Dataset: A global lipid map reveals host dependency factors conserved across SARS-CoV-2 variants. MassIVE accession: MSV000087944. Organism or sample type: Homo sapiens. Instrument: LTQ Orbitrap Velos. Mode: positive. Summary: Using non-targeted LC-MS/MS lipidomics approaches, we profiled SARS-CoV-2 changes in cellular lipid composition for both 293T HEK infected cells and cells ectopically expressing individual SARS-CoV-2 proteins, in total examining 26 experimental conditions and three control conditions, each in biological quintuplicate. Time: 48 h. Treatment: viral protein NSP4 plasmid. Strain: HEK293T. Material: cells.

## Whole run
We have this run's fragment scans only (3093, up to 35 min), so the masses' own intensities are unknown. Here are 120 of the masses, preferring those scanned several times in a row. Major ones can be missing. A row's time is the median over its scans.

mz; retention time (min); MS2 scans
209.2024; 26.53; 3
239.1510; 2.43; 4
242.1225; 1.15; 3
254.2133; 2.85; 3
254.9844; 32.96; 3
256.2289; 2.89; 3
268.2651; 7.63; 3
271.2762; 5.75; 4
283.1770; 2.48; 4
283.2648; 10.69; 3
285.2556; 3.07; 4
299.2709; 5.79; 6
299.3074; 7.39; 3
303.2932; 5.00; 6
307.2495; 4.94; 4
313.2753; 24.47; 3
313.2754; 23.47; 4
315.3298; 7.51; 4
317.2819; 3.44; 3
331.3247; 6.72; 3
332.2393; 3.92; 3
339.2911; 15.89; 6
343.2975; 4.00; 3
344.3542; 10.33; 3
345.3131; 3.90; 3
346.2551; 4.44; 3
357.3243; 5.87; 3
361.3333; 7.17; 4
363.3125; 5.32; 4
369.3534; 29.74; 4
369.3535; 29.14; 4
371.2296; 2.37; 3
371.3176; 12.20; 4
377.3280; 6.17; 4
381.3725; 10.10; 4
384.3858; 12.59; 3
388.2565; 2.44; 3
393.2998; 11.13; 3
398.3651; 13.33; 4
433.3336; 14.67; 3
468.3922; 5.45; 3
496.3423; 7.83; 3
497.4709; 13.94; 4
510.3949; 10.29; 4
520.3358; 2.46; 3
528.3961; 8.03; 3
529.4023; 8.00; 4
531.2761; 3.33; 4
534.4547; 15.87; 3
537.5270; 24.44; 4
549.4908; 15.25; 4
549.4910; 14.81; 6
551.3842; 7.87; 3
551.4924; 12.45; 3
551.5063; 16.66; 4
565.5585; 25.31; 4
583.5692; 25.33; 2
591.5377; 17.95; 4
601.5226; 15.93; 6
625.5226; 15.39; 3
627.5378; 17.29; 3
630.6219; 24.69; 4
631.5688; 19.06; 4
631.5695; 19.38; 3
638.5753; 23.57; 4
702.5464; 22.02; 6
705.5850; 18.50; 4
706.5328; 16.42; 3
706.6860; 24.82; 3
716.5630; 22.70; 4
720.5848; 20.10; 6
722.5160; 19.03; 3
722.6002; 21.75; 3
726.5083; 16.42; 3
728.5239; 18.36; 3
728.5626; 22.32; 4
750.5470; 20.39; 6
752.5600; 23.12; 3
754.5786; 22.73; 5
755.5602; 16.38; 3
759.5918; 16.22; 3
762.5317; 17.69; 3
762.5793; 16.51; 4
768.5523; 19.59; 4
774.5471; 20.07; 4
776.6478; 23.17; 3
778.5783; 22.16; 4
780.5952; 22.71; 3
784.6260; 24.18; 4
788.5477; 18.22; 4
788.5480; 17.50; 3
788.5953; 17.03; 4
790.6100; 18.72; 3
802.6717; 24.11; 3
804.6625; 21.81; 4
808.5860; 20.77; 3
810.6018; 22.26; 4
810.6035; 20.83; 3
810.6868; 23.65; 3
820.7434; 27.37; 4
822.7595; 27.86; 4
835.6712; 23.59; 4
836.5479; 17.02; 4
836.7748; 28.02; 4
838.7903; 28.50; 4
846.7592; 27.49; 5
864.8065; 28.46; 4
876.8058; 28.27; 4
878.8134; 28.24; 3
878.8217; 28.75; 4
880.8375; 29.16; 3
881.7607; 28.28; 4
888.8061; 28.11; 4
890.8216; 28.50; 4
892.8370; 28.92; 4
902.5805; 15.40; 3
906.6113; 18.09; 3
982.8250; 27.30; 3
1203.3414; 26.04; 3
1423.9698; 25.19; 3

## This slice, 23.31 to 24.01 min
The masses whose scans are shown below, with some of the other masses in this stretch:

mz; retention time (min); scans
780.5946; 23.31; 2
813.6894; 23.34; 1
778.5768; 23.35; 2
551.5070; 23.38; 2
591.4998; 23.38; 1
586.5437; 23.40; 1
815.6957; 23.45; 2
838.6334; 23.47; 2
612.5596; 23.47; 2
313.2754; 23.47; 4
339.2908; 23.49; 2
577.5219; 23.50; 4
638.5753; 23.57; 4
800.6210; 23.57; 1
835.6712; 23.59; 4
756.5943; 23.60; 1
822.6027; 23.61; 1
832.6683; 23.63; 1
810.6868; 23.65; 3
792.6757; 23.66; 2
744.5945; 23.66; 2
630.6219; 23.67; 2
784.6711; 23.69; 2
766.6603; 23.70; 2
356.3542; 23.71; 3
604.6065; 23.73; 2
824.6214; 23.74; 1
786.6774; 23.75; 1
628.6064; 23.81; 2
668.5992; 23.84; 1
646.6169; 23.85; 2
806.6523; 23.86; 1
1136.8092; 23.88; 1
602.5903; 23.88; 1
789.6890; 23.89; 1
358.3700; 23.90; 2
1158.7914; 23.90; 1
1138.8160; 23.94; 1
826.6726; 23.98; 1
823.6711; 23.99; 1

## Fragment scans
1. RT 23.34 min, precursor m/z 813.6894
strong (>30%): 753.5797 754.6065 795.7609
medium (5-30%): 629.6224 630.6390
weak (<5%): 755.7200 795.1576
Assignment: Best ion formula, uncertain: C47H94N2O6P+. This scan alone may not settle the call. Some main peaks are unassigned, so the spectrum may be mixed.

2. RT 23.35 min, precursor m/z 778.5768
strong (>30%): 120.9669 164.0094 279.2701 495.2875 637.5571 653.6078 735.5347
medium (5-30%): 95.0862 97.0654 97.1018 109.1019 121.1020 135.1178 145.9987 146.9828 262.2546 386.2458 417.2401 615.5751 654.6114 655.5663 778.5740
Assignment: C43H82NNaO7P+; most likely C43H82NO7P as [M+Na]+. No structure assigned. (p = 0.78).
Peak formulas, by exact mass: m/z 95.0862 C7H11+ | m/z 97.0654 C6H9O+ | m/z 97.1018 C7H13+ | m/z 109.1019 C8H13+ | m/z 121.1020 C9H13+ | m/z 135.1178 C10H15+ | m/z 145.9987 C2H6NNaO3P+ | m/z 146.9828 C2H5NaO4P+ | m/z 164.0094 C2H8NNaO4P+ | m/z 262.2546 C18H32N+ | m/z 279.2701 C19H35O+ | m/z 386.2458 C18H38NNaO4P+ | m/z 417.2401 C19H39NaO6P+ | m/z 495.2875 C25H45NaO6P+ | m/z 615.5751 C41H75O3+ | m/z 655.5663 C41H76NaO4+ | m/z 735.5347 C41H77NaO7P+ (loss of C2H5N) | m/z 778.5740 C43H82NNaO7P+ precursor

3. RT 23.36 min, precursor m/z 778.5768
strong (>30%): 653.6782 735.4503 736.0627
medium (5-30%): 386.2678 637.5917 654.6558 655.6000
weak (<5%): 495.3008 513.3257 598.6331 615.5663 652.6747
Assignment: Best ion formula, uncertain: C43H82NNaO7P+. This scan alone may not settle the call. Some main peaks are unassigned, so the spectrum may be mixed.

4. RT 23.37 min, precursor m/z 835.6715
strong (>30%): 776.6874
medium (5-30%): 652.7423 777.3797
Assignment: Best ion formula, uncertain: C47H93N2NaO6P+. This scan alone may not settle the call.

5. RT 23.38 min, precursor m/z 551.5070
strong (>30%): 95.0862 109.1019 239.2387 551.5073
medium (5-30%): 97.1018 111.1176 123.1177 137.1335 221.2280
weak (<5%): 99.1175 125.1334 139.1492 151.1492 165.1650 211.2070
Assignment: Composition C35H67O4+; not identified further. (p = 1.00). Class: Glycerolipids.
Peak formulas, by exact mass: m/z 95.0862 C7H11+ | m/z 97.1018 C7H13+ | m/z 109.1019 C8H13+ | m/z 111.1176 C8H15+ | m/z 123.1177 C9H15+ | m/z 125.1334 C9H17+ | m/z 137.1335 C10H17+ | m/z 151.1492 C11H19+ | m/z 165.1650 C12H21+ | m/z 221.2280 C16H29+ | m/z 239.2387 C16H31O+ | m/z 551.5073 C35H67O4+ precursor

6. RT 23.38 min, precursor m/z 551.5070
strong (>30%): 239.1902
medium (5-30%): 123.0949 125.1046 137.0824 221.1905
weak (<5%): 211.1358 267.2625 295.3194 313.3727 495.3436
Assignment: Composition C35H67O4+; not identified further. This scan alone may not settle the call. Some main peaks are unassigned, so the spectrum may be mixed.

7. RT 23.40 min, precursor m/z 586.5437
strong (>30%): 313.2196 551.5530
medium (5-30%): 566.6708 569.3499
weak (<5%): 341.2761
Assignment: Best ion formula, uncertain: C35H72NO5+. Some main peaks are unassigned, so the spectrum may be mixed.

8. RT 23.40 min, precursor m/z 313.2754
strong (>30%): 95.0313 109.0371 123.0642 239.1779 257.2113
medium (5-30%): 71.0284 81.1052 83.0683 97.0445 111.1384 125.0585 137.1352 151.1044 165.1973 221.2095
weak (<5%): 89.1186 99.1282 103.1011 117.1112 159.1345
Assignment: Best ion formula, uncertain: C19H37O3+. Some main peaks are unassigned, so the spectrum may be mixed.

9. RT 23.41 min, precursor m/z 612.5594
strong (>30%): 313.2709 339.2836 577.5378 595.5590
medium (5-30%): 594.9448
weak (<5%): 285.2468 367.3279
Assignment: Composition C37H74NO5+; not identified further.

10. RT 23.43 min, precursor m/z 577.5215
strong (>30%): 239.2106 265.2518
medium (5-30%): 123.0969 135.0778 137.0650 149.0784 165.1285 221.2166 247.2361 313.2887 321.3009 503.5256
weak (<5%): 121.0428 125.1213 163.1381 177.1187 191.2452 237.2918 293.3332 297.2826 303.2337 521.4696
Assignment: Best ion formula, uncertain: C37H69O4+. This scan alone may not settle the call.

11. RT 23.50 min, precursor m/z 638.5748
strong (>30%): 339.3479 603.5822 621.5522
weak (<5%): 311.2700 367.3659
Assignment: Composition C39H76NO5+; not identified further. This scan alone may not settle the call.

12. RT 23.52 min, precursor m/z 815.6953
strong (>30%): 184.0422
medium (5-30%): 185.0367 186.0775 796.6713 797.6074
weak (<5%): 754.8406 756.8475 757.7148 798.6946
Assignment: Best ion formula, uncertain: C47H94N2O6P+. The selected precursor is its M+2 isotope peak.

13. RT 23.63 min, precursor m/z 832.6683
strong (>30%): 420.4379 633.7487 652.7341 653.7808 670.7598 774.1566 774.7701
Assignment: Best ion formula, uncertain: C48H91NNaO8+. Another ion of the same compound would help confirm this.

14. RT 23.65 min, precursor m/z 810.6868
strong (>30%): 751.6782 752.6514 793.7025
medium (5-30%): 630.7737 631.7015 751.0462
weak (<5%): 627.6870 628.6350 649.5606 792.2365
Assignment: Best ion formula, uncertain: C48H92NO8+. This scan alone may not settle the call.

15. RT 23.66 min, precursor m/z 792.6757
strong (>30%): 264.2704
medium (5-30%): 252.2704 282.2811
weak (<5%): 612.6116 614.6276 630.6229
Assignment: Likely the lipid HexCer 42:2;O2 (C48H91NO8, [M+H-H2O]+). (p = 0.82).
Peak formulas, by exact mass: m/z 252.2704 C17H34N+ | m/z 264.2704 C18H34N+ | m/z 282.2811 C18H36NO+ | m/z 614.6276 C42H80NO+

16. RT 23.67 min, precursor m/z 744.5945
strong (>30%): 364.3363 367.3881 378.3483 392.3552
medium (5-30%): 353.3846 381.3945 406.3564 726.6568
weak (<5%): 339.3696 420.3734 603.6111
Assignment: Best ion formula, uncertain: C42H83NO7P+. This scan alone may not settle the call.

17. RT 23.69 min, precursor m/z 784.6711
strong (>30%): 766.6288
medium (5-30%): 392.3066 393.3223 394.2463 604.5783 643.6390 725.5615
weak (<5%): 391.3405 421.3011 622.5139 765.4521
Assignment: Best ion formula, uncertain: C46H90NO8+. This scan alone may not settle the call.

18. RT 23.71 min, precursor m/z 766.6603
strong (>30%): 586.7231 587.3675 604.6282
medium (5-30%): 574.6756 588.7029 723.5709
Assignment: Composition C46H88NO7+; not identified further. This scan alone may not settle the call. Some main peaks are unassigned, so the spectrum may be mixed.

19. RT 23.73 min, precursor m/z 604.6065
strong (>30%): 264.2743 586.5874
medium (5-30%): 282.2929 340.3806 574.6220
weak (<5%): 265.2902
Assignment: Best ion formula, uncertain: C40H78NO2+. Some main peaks are unassigned, so the spectrum may be mixed.

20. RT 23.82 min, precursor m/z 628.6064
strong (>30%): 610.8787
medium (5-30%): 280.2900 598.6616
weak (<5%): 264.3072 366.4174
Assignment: Composition C42H78NO2+; not identified further. This scan alone may not settle the call. Some main peaks are unassigned, so the spectrum may be mixed.

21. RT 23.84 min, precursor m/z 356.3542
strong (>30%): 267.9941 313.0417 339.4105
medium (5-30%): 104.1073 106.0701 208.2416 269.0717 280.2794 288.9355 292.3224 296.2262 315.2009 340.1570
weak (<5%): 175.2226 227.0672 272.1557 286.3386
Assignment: Composition C22H46NO2+; not identified further. Some main peaks are unassigned, so the spectrum may be mixed.

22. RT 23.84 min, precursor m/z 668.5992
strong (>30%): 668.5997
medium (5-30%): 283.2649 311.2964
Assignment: Likely the lipid Cer 42:3;O2 (C42H79NO3, [M+Na]+). Another ion of the same compound would help confirm this. (p = 0.83).
Peak formulas, by exact mass: m/z 283.2649 C18H35O2+ | m/z 311.2964 C20H39O2+ | m/z 668.5997 C42H79NNaO3+ precursor

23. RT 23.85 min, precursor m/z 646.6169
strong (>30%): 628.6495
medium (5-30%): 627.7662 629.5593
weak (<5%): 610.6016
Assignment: Appears at about the same time as scan 22, and together they fit one molecule, C42H79NO3, as [M+Na]+ there and [M+H]+ here. The ion is then C42H80NO3+.

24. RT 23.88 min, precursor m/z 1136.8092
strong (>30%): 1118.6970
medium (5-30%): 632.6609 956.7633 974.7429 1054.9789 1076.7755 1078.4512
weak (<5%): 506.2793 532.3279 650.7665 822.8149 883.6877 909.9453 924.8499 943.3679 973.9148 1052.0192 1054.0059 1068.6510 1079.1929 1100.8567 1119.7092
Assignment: Best ion formula, uncertain: C60H114NO18+. This scan alone may not settle the call. Some main peaks are unassigned, so the spectrum may be mixed.

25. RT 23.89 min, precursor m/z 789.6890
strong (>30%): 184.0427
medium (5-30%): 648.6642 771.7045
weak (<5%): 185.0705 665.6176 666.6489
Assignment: Best ion formula, uncertain: C45H94N2O6P+.

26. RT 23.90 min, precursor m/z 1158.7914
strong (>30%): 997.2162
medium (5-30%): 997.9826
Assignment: Best ion formula, uncertain: C60H113NNaO18+. Another ion of the same compound would help confirm this. Some main peaks are unassigned, so the spectrum may be mixed.

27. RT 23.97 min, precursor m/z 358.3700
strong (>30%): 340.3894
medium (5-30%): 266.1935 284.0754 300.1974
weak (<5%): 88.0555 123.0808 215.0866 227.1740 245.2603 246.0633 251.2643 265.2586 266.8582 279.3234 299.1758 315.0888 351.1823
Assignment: Best ion formula, uncertain: C22H48NO2+.

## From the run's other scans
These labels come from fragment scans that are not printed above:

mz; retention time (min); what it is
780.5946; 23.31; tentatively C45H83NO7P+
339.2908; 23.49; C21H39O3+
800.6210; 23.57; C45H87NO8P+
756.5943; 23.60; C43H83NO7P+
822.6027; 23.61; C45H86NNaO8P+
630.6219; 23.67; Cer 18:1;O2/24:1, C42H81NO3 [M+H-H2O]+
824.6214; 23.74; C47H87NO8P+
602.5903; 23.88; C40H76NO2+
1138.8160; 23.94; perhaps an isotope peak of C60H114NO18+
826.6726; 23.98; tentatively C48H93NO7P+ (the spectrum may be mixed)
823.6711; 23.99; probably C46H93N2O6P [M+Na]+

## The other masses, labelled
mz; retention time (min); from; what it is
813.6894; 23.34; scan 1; tentatively C47H94N2O6P+ (the spectrum may be mixed)
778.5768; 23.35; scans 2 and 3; probably C43H82NO7P [M+Na]+
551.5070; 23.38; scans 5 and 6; C35H67O4+
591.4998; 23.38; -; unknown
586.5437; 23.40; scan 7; tentatively C35H72NO5+ (the spectrum may be mixed)
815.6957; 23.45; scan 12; perhaps an isotope peak of C47H94N2O6P+
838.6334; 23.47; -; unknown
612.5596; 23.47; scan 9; probably C37H74NO5+
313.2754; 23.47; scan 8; tentatively C19H37O3+ (the spectrum may be mixed)
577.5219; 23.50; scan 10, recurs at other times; tentatively C37H69O4+ (perhaps background, or a peak's tail)
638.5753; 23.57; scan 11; probably C39H76NO5+
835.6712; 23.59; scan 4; tentatively C47H93N2NaO6P+
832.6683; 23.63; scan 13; tentatively C48H91NNaO8+
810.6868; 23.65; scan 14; tentatively C48H92NO8+
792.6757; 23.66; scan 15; likely HexCer 42:2;O2, C48H91NO8 [M+H-H2O]+
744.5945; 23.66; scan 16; tentatively C42H83NO7P+
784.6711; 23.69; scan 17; tentatively C46H90NO8+
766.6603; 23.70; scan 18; probably C46H88NO7+ (the spectrum may be mixed)
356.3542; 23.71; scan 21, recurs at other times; probably C22H46NO2+ (the spectrum may be mixed) (perhaps background, or a peak's tail)
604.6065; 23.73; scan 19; tentatively C40H78NO2+ (the spectrum may be mixed)
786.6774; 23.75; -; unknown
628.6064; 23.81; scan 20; probably C42H78NO2+ (the spectrum may be mixed)
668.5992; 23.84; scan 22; likely Cer 42:3;O2, C42H79NO3 [M+Na]+
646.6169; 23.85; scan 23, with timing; probably [M+H]+ of the molecule that gives 668.5992 (likely Cer 42:3;O2)
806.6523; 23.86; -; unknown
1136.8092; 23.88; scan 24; tentatively C60H114NO18+ (the spectrum may be mixed)
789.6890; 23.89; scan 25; tentatively C45H94N2O6P+
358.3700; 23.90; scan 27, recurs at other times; tentatively C22H48NO2+ (perhaps background, or a peak's tail)
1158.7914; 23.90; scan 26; tentatively C60H113NNaO18+ (the spectrum may be mixed)

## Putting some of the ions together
- At 23.84 min, 2 masses probably come from one molecule, likely Cer 42:3;O2 (C42H79NO3): 668.5992 [M+Na]+ and 646.6169 [M+H]+.